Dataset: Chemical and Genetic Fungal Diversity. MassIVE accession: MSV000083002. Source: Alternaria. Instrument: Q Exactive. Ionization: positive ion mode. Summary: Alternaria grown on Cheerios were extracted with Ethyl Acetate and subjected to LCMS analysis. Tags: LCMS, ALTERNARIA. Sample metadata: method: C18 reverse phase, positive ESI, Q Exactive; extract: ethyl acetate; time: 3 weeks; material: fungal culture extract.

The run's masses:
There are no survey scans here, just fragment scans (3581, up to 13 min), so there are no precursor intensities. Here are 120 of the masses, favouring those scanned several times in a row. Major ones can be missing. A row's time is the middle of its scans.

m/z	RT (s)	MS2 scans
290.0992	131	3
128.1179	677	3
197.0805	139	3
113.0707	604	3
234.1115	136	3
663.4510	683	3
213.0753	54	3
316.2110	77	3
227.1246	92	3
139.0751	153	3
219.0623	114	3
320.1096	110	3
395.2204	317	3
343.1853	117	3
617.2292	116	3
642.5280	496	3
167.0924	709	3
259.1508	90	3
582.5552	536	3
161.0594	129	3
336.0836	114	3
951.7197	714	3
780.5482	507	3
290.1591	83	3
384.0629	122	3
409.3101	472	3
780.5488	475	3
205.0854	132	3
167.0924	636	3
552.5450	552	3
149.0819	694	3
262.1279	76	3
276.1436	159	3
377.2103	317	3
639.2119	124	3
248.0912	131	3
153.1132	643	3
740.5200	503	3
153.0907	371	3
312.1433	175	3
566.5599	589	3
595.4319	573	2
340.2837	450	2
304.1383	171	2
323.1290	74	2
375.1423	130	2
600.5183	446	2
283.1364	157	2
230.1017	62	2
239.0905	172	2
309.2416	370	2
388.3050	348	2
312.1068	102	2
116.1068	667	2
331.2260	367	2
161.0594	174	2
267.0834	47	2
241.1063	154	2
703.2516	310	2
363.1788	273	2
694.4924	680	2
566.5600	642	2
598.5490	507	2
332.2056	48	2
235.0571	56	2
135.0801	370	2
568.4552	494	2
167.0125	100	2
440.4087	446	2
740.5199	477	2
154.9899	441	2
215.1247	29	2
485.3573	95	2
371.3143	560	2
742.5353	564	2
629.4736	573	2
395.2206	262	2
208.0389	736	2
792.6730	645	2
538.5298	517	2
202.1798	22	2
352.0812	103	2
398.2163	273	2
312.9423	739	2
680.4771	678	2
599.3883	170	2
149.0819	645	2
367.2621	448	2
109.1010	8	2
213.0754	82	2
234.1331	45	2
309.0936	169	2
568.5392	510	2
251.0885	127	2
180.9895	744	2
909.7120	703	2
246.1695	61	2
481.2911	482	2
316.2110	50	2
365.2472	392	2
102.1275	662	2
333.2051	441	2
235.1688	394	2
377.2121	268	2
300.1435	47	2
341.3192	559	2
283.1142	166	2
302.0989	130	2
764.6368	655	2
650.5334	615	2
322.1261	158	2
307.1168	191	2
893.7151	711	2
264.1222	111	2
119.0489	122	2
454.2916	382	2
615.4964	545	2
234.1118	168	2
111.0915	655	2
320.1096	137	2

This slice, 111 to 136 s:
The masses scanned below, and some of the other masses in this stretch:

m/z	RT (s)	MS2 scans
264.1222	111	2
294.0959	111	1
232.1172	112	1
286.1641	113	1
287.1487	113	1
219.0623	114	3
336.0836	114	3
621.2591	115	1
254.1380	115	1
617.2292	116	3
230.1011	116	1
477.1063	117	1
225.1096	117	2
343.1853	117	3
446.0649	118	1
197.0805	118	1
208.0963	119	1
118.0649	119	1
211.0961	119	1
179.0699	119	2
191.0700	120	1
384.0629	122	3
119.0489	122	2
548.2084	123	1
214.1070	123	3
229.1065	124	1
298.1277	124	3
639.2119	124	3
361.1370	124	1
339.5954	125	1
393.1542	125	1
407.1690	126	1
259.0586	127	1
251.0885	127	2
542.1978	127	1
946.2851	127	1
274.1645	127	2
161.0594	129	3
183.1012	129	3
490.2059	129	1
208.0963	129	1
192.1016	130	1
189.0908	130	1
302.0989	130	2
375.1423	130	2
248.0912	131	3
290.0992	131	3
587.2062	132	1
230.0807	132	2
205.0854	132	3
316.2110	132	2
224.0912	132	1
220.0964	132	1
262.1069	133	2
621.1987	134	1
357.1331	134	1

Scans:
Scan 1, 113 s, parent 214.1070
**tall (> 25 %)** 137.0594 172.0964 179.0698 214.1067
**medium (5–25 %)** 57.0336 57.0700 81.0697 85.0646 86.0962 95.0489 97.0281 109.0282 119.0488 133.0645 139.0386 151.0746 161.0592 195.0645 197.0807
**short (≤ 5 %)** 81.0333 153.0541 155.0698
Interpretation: Composition C10H16NO4+; not identified further.
Peaks: 57.0336 C3H5O+ (C7H11NO3 lost); 57.0700 C4H9+ (C6H7NO4 lost); 81.0333 C5H5O+ (C5H11NO3 lost); 81.0697 C6H9+ (C4H7NO4 lost); 85.0646 C5H9O+ (C5H7NO3 lost); 95.0489 C6H7O+ (C4H9NO3 lost); 97.0281 C5H5O2+ (C5H11NO2 lost); 109.0282 C6H5O2+ (C4H11NO2 lost); 119.0488 C8H7O+; 133.0645 C9H9O+; 137.0594 C8H9O2+ (C2H7NO2 lost); 139.0386 C7H7O3+ (C3H9NO lost); 151.0746 C9H11O2+ (CH5NO2 lost); 153.0541 C8H9O3+ (C2H7NO lost); 155.0698 C8H11O3+ (C2H5NO lost); 161.0592 C10H9O2+ (2 H2O + NH3 lost); 172.0964 C8H14NO3+ (C2H2O lost); 179.0698 C10H11O3+ (H2O + NH3 lost); 197.0807 C10H13O4+ (NH3 lost); 214.1067 C10H16NO4+ (precursor)

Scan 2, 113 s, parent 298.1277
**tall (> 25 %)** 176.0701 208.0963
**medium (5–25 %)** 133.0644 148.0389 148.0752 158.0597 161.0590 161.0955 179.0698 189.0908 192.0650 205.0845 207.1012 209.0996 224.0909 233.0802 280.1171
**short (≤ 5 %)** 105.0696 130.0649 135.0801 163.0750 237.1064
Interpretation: [M+H]+ of C14H19NO6; best candidate, uncertain: Triticone E, CCC=C1C=CC(=O)C(O)C12C(=O)N(OC)C(C)(O)C2O.
Possible structures for C14H19NO6 [M+H]+ (probability): Triticone E, CCC=C1C=CC(=O)C(O)C12C(=O)N(OC)C(C)(O)C2O: 53%; none of these: 47%
Peaks: 105.0696 C8H9+ (C6H11NO6 lost); 130.0649 C9H8N+ (C5H12O6 lost); 133.0644 C9H9O+ (C5H11NO5 lost); 135.0801 C9H11O+ (C5H9NO5 lost); 148.0389 C8H6NO2+ (C6H14O4 lost); 148.0752 C9H10NO+ (C5H10O5 lost); 158.0597 C10H8NO+; 161.0590 C10H9O2+ (C4H11NO4 lost); 161.0955 C11H13O+ (C3H7NO5 lost); 163.0750 C10H11O2+ (C4H9NO4 lost); 176.0701 C10H10NO2+ (C4H10O4 lost); 179.0698 C10H11O3+ (C4H9NO3 lost); 189.0908 C12H13O2+ (C2H7NO4 lost); 192.0650 C10H10NO3+ (C4H10O3 lost); 205.0845 C12H13O3+ (C2H7NO3 lost); 207.1012 C12H15O3+ (C2H5NO3 lost); 208.0963 C11H14NO3+ (C3H6O3 lost); 224.0909 C11H14NO4+ (C3H6O2 lost); 233.0802 C13H13O4+; 280.1171 C14H18NO5+ (H2O lost)

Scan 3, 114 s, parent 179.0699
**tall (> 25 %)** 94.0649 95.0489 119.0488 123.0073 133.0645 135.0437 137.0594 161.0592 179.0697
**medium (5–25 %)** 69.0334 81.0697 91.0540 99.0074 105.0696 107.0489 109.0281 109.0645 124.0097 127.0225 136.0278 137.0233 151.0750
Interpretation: Composition C10H11O3+; not identified further.
Peaks: 69.0334 C4H5O+ (C6H6O2 lost); 81.0697 C6H9+ (C4H2O3 lost); 91.0540 C7H7+ (C3H4O3 lost); 95.0489 C6H7O+ (C4H4O2 lost); 99.0074 C4H3O3+ (C6H8 lost); 105.0696 C8H9+ (C2H2O3 lost); 107.0489 C7H7O+ (C3H4O2 lost); 109.0281 C6H5O2+ (C4H6O lost); 109.0645 C7H9O+ (C3H2O2 lost); 119.0488 C8H7O+ (C2H4O2 lost); 133.0645 C9H9O+ (CH2O2 lost); 135.0437 C8H7O2+ (C2H4O lost); 137.0233 C7H5O3+ (C3H6 lost); 137.0594 C8H9O2+ (C2H2O lost); 151.0750 C9H11O2+ (CO lost); 161.0592 C10H9O2+ (H2O lost); 179.0697 C10H11O3+ (precursor)

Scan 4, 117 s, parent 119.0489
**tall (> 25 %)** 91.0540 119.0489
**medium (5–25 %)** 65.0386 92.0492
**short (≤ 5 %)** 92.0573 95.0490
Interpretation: Composition C8H7O+; not identified further.
Peaks: 65.0386 C5H5+ (C3H2O lost); 91.0540 C7H7+ (CO lost); 119.0489 C8H7O+ (precursor)

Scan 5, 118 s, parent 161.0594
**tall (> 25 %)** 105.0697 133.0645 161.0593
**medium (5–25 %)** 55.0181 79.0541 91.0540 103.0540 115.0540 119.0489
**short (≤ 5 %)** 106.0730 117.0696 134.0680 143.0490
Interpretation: Composition C10H9O2+; not identified further.
Peaks: 55.0181 C3H3O+ (C7H6O lost); 79.0541 C6H7+ (C4H2O2 lost); 91.0540 C7H7+ (C3H2O2 lost); 103.0540 C8H7+ (C2H2O2 lost); 105.0697 C8H9+ (C2O2 lost); 115.0540 C9H7+ (CH2O2 lost); 119.0489 C8H7O+ (C2H2O lost); 133.0645 C9H9O+ (CO lost); 161.0593 C10H9O2+ (precursor)

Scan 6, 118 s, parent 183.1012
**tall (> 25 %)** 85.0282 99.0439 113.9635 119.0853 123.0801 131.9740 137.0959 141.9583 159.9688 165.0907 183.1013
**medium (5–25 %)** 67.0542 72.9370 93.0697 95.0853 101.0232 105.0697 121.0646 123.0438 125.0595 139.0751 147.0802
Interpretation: Composition C10H15O3+; not identified further.
Peaks: 67.0542 C5H7+ (C5H8O3 lost); 85.0282 C4H5O2+ (C6H10O lost); 93.0697 C7H9+ (C3H6O3 lost); 95.0853 C7H11+ (C3H4O3 lost); 99.0439 C5H7O2+ (C5H8O lost); 101.0232 C4H5O3+ (C6H10 lost); 105.0697 C8H9+ (C2H6O3 lost); 119.0853 C9H11+ (CH2O2 + H2O lost); 121.0646 C8H9O+ (C2H6O2 lost); 123.0438 C7H7O2+ (C3H8O lost); 123.0801 C8H11O+ (C2H4O2 lost); 125.0595 C7H9O2+ (C3H6O lost); 137.0959 C9H13O+ (CH2O2 lost); 139.0751 C8H11O2+ (C2H4O lost); 147.0802 C10H11O+ (2 H2O lost); 165.0907 C10H13O2+ (H2O lost); 183.1013 C10H15O3+ (precursor)

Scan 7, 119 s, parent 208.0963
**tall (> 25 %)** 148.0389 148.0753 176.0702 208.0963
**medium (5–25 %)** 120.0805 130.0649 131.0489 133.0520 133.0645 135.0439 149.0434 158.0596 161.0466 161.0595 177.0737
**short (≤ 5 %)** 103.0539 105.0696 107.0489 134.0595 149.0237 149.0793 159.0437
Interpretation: C11H14NO3+; most likely C11H13NO3 as [M+H]+. No structure assigned.
Peaks: 103.0539 C8H7+ (C3H7NO3 lost); 105.0696 C8H9+ (C3H5NO3 lost); 107.0489 C7H7O+ (C4H7NO2 lost); 120.0805 C8H10N+ (C3H4O3 lost); 130.0649 C9H8N+ (C2H6O3 lost); 131.0489 C9H7O+ (C2H7NO2 lost); 133.0520 C8H7NO+•; 133.0645 C9H9O+ (C2H5NO2 lost); 134.0595 C8H8NO+ (C3H6O2 lost); 135.0439 C8H7O2+ (C3H7NO lost); 148.0389 C8H6NO2+ (C3H8O lost); 148.0753 C9H10NO+ (C2H4O2 lost); 149.0237 C8H5O3+ (C3H9N lost); 158.0596 C10H8NO+; 159.0437 C10H7O2+; 161.0466 C9H7NO2+•; 161.0595 C10H9O2+ (CH5NO lost); 176.0702 C10H10NO2+ (CH4O lost); 208.0963 C11H14NO3+ (precursor)

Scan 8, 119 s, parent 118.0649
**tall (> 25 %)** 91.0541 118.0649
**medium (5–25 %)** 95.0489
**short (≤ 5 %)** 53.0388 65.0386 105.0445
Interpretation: Composition C8H8N+; not identified further.
Peaks: 53.0388 C4H5+ (C4H3N lost); 65.0386 C5H5+ (C3H3N lost); 91.0541 C7H7+ (HCN lost); 118.0649 C8H8N+ (precursor)

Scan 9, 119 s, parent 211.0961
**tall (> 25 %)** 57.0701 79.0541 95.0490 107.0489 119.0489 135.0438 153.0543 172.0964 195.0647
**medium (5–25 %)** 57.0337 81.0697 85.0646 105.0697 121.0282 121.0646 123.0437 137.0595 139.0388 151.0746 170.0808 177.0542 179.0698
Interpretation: Composition C11H15O4+; not identified further.
Peaks: 57.0337 C3H5O+ (C8H10O3 lost); 57.0701 C4H9+ (C7H6O4 lost); 79.0541 C6H7+ (C5H8O4 lost); 81.0697 C6H9+ (C5H6O4 lost); 85.0646 C5H9O+ (C6H6O3 lost); 95.0490 C6H7O+ (C5H8O3 lost); 105.0697 C8H9+ (C3H6O4 lost); 107.0489 C7H7O+ (C4H8O3 lost); 119.0489 C8H7O+ (C3H8O3 lost); 121.0282 C7H5O2+ (C4H10O2 lost); 121.0646 C8H9O+ (C3H6O3 lost); 123.0437 C7H7O2+ (C4H8O2 lost); 135.0438 C8H7O2+ (C3H8O2 lost); 137.0595 C8H9O2+ (C3H6O2 lost); 139.0388 C7H7O3+ (C4H8O lost); 151.0746 C9H11O2+ (C2H4O2 lost); 153.0543 C8H9O3+ (C3H6O lost); 177.0542 C10H9O3+; 179.0698 C10H11O3+ (CH4O lost); 195.0647 C10H11O4+ (CH4 lost)

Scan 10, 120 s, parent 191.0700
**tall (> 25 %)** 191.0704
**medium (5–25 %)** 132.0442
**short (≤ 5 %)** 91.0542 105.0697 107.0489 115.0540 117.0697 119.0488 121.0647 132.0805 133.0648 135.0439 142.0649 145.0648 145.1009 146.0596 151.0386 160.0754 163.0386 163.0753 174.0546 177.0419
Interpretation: Composition C11H11O3+; not identified further. A better scan would help confirm this.

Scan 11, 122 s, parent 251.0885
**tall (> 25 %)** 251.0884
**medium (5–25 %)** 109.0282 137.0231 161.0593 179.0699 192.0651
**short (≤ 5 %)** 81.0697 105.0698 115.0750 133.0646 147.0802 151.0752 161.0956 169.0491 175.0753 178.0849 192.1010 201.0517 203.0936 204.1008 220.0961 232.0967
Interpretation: C11H16NaO5+; most likely C11H16O5 as [M+Na]+. No structure assigned.
Peaks: 81.0697 C6H9+ (C5H7NaO5 lost); 105.0698 C8H9+ (C3H7NaO5 lost); 109.0282 C6H5O2+ (C5H11NaO3 lost); 115.0750 C6H11O2+ (C5H5NaO3 lost); 133.0646 C9H9O+; 137.0231 C7H5O3+; 147.0802 C10H11O+; 151.0752 C9H11O2+ (C2H5NaO3 lost); 161.0593 C10H9O2+; 169.0491 C8H9O4+ (C3H7NaO lost); 175.0753 C11H11O2+; 179.0699 C10H11O3+; 251.0884 C11H16NaO5+ (precursor)

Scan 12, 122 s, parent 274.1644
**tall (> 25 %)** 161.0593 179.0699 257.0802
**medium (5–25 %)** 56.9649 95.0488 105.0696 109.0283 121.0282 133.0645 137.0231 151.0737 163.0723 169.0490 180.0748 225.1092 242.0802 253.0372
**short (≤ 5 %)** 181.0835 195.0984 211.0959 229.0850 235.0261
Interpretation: C13H24NO5+; most likely C13H20O5 as [M+NH4]+. No structure assigned. A better scan would help confirm this.
Peaks: 95.0488 C6H7O+ (C7H17NO4 lost); 105.0696 C8H9+; 109.0283 C6H5O2+; 121.0282 C7H5O2+; 133.0645 C9H9O+; 137.0231 C7H5O3+; 161.0593 C10H9O2+; 179.0699 C10H11O3+; 211.0959 C11H15O4+

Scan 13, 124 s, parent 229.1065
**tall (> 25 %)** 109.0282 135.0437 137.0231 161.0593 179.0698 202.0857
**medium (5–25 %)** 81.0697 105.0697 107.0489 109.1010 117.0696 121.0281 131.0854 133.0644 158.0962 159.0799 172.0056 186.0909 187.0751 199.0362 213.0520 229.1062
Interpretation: Comes out with scan 11, and the two masses fit one molecule, C11H16O5, as [M+Na]+ there and [M+H]+ here. That would make the ion C11H17O5+.
Possible structures for C11H16O5 [M+H]+ (probability): 7-Deoxy-10-hydroxyloganetin, COC(=O)C1=COC(O)C2C(CO)CCC12: 14%; loganetin, COC(=O)C1=COC(O)C2C1CC(O)C2C: 7%; COC(=O)C1=COC2(C)CC(O)C1C2CO: 7%; COC(=O)C1=COC(O)C2C(C)CC(O)C12: 7%; none of these: 65%
Peaks: 81.0697 C6H9+ (C5H8O5 lost); 105.0697 C8H9+ (C3H8O5 lost); 107.0489 C7H7O+ (C4H10O4 lost); 109.0282 C6H5O2+ (C5H12O3 lost); 109.1010 C8H13+ (C3H4O5 lost); 117.0696 C9H9+; 121.0281 C7H5O2+; 131.0854 C10H11+; 133.0644 C9H9O+; 135.0437 C8H7O2+; 161.0593 C10H9O2+; 179.0698 C10H11O3+; 229.1062 C11H17O5+ (precursor)

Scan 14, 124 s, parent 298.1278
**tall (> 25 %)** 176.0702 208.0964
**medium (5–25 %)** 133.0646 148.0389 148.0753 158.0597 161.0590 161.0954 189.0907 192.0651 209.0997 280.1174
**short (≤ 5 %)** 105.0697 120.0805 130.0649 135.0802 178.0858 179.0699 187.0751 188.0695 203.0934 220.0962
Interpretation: [M+H]+ of C14H19NO6; best candidate, uncertain: Triticone E, CCC=C1C=CC(=O)C(O)C12C(=O)N(OC)C(C)(O)C2O.
Possible structures for C14H19NO6 [M+H]+ (probability): Triticone E, CCC=C1C=CC(=O)C(O)C12C(=O)N(OC)C(C)(O)C2O: 53%; none of these: 47%
Peaks: 130.0649 C9H8N+ (C5H12O6 lost); 133.0646 C9H9O+ (C5H11NO5 lost); 148.0389 C8H6NO2+ (C6H14O4 lost); 148.0753 C9H10NO+ (C5H10O5 lost); 158.0597 C10H8NO+; 161.0590 C10H9O2+ (C4H11NO4 lost); 161.0954 C11H13O+ (C3H7NO5 lost); 176.0702 C10H10NO2+ (C4H10O4 lost); 178.0858 C10H12NO2+ (C4H8O4 lost); 189.0907 C12H13O2+ (C2H7NO4 lost); 192.0651 C10H10NO3+ (C4H10O3 lost); 208.0964 C11H14NO3+ (C3H6O3 lost); 280.1174 C14H18NO5+ (H2O lost)

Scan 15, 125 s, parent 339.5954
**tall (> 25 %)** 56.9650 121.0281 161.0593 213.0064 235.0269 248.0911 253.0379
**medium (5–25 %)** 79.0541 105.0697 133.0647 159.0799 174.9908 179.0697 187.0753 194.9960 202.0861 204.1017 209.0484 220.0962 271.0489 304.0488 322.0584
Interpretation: By mass alone: 105.0697 C8H9+, 79.0541 C6H7+.

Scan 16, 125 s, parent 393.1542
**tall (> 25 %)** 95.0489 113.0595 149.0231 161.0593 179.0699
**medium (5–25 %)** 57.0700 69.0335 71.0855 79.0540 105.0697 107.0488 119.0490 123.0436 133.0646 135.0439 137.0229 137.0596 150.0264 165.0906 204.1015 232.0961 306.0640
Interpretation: Tentative composition C20H25O8+.
Peaks: 57.0700 C4H9+; 69.0335 C4H5O+; 71.0855 C5H11+; 79.0540 C6H7+; 95.0489 C6H7O+; 105.0697 C8H9+; 107.0488 C7H7O+; 113.0595 C6H9O2+; 119.0490 C8H7O+; 123.0436 C7H7O2+; 133.0646 C9H9O+; 135.0439 C8H7O2+; 137.0229 C7H5O3+; 137.0596 C8H9O2+; 149.0231 C8H5O3+; 161.0593 C10H9O2+; 165.0906 C10H13O2+; 179.0699 C10H11O3+

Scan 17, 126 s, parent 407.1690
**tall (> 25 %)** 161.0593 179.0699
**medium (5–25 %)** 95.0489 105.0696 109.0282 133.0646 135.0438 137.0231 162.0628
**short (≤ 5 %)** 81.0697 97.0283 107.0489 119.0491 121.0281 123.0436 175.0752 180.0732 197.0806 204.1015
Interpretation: By mass alone: 109.0282 C6H5O2+, 105.0696 C8H9+, 95.0489 C6H7O+.

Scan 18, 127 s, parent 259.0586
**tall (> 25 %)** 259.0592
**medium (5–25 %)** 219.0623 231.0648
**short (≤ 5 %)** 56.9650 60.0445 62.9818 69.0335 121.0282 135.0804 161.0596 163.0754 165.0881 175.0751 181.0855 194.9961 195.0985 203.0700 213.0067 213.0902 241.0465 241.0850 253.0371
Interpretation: Tentative composition C14H11O5+. A better scan would help confirm this.

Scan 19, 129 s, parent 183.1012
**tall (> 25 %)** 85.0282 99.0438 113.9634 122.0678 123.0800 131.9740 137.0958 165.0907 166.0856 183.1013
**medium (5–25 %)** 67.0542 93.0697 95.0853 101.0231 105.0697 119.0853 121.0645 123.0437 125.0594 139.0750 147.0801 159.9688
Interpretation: C10H15O3+; most likely C10H14O3 as [M+H]+. No structure assigned.
Peaks: 67.0542 C5H7+ (C5H8O3 lost); 85.0282 C4H5O2+ (C6H10O lost); 93.0697 C7H9+ (C3H6O3 lost); 95.0853 C7H11+ (C3H4O3 lost); 99.0438 C5H7O2+ (C5H8O lost); 101.0231 C4H5O3+ (C6H10 lost); 105.0697 C8H9+ (C2H6O3 lost); 119.0853 C9H11+ (CH2O2 + H2O lost); 121.0645 C8H9O+ (C2H6O2 lost); 123.0437 C7H7O2+ (C3H8O lost); 123.0800 C8H11O+ (C2H4O2 lost); 125.0594 C7H9O2+ (C3H6O lost); 137.0958 C9H13O+ (CH2O2 lost); 139.0750 C8H11O2+ (C2H4O lost); 147.0801 C10H11O+ (2 H2O lost); 165.0907 C10H13O2+ (H2O lost); 183.1013 C10H15O3+ (precursor)

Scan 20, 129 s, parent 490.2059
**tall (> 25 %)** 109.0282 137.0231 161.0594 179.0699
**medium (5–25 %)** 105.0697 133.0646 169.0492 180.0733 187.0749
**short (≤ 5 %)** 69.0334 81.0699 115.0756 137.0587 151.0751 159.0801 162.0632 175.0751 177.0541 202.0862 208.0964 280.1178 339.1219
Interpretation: Tentative composition C25H32NO9+.
Peaks: 105.0697 C8H9+; 109.0282 C6H5O2+; 133.0646 C9H9O+; 137.0231 C7H5O3+; 151.0751 C9H11O2+; 161.0594 C10H9O2+; 169.0492 C8H9O4+; 175.0751 C11H11O2+; 179.0699 C10H11O3+; 187.0749 C12H11O2+; 280.1178 C14H18NO5+

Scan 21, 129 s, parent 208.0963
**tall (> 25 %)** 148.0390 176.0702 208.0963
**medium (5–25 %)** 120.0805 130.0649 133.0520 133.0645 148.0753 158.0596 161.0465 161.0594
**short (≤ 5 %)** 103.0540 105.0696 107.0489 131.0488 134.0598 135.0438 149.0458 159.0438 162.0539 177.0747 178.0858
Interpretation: C11H14NO3+; most likely C11H13NO3 as [M+H]+. No structure assigned.
Peaks: 103.0540 C8H7+ (C3H7NO3 lost); 107.0489 C7H7O+ (C4H7NO2 lost); 120.0805 C8H10N+ (C3H4O3 lost); 130.0649 C9H8N+ (C2H6O3 lost); 131.0488 C9H7O+ (C2H7NO2 lost); 133.0645 C9H9O+ (C2H5NO2 lost); 134.0598 C8H8NO+ (C3H6O2 lost); 135.0438 C8H7O2+ (C3H7NO lost); 148.0390 C8H6NO2+ (C3H8O lost); 148.0753 C9H10NO+ (C2H4O2 lost); 158.0596 C10H8NO+; 159.0438 C10H7O2+; 161.0594 C10H9O2+ (CH5NO lost); 176.0702 C10H10NO2+ (CH4O lost); 178.0858 C10H12NO2+ (CH2O lost); 208.0963 C11H14NO3+ (precursor)

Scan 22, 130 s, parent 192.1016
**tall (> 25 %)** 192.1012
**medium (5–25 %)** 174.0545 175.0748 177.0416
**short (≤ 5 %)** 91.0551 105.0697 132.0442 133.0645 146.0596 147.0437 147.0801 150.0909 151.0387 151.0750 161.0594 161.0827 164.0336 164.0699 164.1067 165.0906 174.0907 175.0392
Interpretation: Tentative composition C11H14NO2+.
Peaks: 105.0697 C8H9+ (C3H5NO2 lost); 132.0442 C8H6NO+ (C3H8O lost); 133.0645 C9H9O+ (C2H5NO lost); 146.0596 C9H8NO+ (C2H6O lost); 147.0437 C9H7O2+ (C2H7N lost); 147.0801 C10H11O+ (CH3NO lost); 150.0909 C9H12NO+ (C2H2O lost); 151.0750 C9H11O2+ (C2H3N lost); 161.0594 C10H9O2+ (CH5N lost); 161.0827 C10H11NO+•; 164.0699 C9H10NO2+ (C2H4 lost); 164.1067 C10H14NO+ (CO lost); 165.0906 C10H13O2+ (HCN lost); 174.0907 C11H12NO+ (H2O lost); 175.0748 C11H11O2+ (NH3 lost); 192.1012 C11H14NO2+ (precursor)

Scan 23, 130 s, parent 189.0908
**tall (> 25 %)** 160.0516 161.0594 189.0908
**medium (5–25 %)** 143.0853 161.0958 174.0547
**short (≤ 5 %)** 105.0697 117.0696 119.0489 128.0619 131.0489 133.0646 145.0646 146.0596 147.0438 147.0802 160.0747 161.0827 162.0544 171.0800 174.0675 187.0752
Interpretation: Composition C12H13O2+; not identified further.
Peaks: 105.0697 C8H9+ (C4H4O2 lost); 117.0696 C9H9+ (C3H4O2 lost); 119.0489 C8H7O+ (C4H6O lost); 131.0489 C9H7O+ (C3H6O lost); 133.0646 C9H9O+ (C3H4O lost); 143.0853 C11H11+ (CH2O2 lost); 145.0646 C10H9O+ (C2H4O lost); 147.0438 C9H7O2+ (C3H6 lost); 147.0802 C10H11O+ (C2H2O lost); 160.0516 C10H8O2+•; 161.0594 C10H9O2+ (C2H4 lost); 161.0958 C11H13O+ (CO lost); 171.0800 C12H11O+ (H2O lost); 189.0908 C12H13O2+ (precursor)

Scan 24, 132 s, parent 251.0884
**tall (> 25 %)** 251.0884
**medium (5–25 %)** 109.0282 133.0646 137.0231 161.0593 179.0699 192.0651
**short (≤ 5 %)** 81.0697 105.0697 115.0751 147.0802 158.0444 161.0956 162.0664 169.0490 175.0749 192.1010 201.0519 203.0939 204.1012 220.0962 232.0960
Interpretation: C11H16NaO5+; most likely C11H16O5 as [M+Na]+. No structure assigned.
Peaks: 81.0697 C6H9+ (C5H7NaO5 lost); 105.0697 C8H9+ (C3H7NaO5 lost); 109.0282 C6H5O2+ (C5H11NaO3 lost); 115.0751 C6H11O2+ (C5H5NaO3 lost); 133.0646 C9H9O+; 137.0231 C7H5O3+; 147.0802 C10H11O+; 161.0593 C10H9O2+; 169.0490 C8H9O4+ (C3H7NaO lost); 175.0749 C11H11O2+; 179.0699 C10H11O3+; 251.0884 C11H16NaO5+ (precursor)

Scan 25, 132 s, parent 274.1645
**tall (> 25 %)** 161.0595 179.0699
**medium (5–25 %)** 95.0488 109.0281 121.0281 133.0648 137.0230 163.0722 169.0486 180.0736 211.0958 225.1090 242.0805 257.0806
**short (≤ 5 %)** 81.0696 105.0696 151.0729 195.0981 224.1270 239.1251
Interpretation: C13H24NO5+; most likely C13H20O5 as [M+NH4]+. No structure assigned. A better scan would help confirm this.
Peaks: 95.0488 C6H7O+ (C7H17NO4 lost); 109.0281 C6H5O2+; 121.0281 C7H5O2+; 133.0648 C9H9O+; 137.0230 C7H5O3+; 161.0595 C10H9O2+; 179.0699 C10H11O3+; 211.0958 C11H15O4+; 224.1270 C12H18NO3+

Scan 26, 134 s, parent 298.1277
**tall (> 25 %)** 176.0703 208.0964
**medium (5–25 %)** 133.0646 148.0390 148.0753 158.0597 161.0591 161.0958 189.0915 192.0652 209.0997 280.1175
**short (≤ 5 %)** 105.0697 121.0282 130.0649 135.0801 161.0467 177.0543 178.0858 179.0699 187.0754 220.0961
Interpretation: [M+H]+ of C14H19NO6; best candidate, uncertain: Triticone E, CCC=C1C=CC(=O)C(O)C12C(=O)N(OC)C(C)(O)C2O.
Possible structures for C14H19NO6 [M+H]+ (probability): Triticone E, CCC=C1C=CC(=O)C(O)C12C(=O)N(OC)C(C)(O)C2O: 53%; none of these: 47%
Peaks: 130.0649 C9H8N+ (C5H12O6 lost); 133.0646 C9H9O+ (C5H11NO5 lost); 135.0801 C9H11O+ (C5H9NO5 lost); 148.0390 C8H6NO2+ (C6H14O4 lost); 148.0753 C9H10NO+ (C5H10O5 lost); 158.0597 C10H8NO+; 161.0591 C10H9O2+ (C4H11NO4 lost); 161.0958 C11H13O+ (C3H7NO5 lost); 176.0703 C10H10NO2+ (C4H10O4 lost); 177.0543 C10H9O3+ (C4H11NO3 lost); 178.0858 C10H12NO2+ (C4H8O4 lost); 179.0699 C10H11O3+ (C4H9NO3 lost); 189.0915 C12H13O2+ (C2H7NO4 lost); 192.0652 C10H10NO3+ (C4H10O3 lost); 208.0964 C11H14NO3+ (C3H6O3 lost); 280.1175 C14H18NO5+ (H2O lost)

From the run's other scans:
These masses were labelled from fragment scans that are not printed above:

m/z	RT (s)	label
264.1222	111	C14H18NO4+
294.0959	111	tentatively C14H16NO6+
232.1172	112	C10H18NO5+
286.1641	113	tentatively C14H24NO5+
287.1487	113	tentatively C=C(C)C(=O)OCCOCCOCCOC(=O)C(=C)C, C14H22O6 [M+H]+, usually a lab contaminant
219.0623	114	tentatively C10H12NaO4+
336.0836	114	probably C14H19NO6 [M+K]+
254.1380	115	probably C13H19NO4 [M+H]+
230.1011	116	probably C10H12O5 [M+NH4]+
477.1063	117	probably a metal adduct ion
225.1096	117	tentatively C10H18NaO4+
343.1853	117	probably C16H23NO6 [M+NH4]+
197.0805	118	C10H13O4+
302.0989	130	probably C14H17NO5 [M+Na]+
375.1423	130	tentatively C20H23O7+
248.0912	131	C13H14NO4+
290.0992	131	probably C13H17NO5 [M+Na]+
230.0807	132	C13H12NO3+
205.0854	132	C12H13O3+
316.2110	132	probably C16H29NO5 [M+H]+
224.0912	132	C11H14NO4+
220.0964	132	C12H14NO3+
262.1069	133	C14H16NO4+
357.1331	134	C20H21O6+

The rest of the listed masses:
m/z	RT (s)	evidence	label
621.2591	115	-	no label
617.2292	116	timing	probably [2M+Na]+ of the molecule that gives 336.0836 (C14H19NO6)
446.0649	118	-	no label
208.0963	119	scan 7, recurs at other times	probably C11H13NO3 [M+H]+ (perhaps background, or a peak's tail)
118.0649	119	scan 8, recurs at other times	C8H8N+ (perhaps background, or a peak's tail)
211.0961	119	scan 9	C11H15O4+
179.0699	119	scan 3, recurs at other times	C10H11O3+ (perhaps background, or a peak's tail)
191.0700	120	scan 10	probably C11H11O3+
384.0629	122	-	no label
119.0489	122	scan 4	C8H7O+
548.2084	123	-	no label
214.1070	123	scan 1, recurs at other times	C10H16NO4+ (perhaps background, or a peak's tail)
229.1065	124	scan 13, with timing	probably [M+H]+ of the molecule that gives 251.0885 (C11H16O5)
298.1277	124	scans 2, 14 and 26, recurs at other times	tentatively Triticone E, C14H19NO6 [M+H]+ (perhaps background, or a peak's tail)
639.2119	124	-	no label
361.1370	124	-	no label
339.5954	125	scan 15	no label
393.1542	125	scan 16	tentatively C20H25O8+
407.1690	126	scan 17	no label
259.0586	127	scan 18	tentatively C14H11O5+
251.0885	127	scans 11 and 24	probably C11H16O5 [M+Na]+
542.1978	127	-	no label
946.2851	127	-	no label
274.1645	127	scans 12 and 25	probably C13H20O5 [M+NH4]+
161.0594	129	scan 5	C10H9O2+
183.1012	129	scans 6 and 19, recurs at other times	probably C10H14O3 [M+H]+ (perhaps background, or a peak's tail)
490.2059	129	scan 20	tentatively C25H32NO9+
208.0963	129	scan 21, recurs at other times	probably C11H13NO3 [M+H]+ (perhaps background, or a peak's tail)
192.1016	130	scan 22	tentatively C11H14NO2+
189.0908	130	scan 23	C12H13O2+
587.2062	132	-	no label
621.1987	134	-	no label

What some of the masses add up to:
- At 114 s, 2 masses probably come from one molecule, C14H19NO6: 336.0836 [M+K]+ and 617.2292 [2M+Na]+.
- At 127 s, 2 masses probably come from one molecule, C11H16O5: 251.0885 [M+Na]+ and 229.1065 [M+H]+.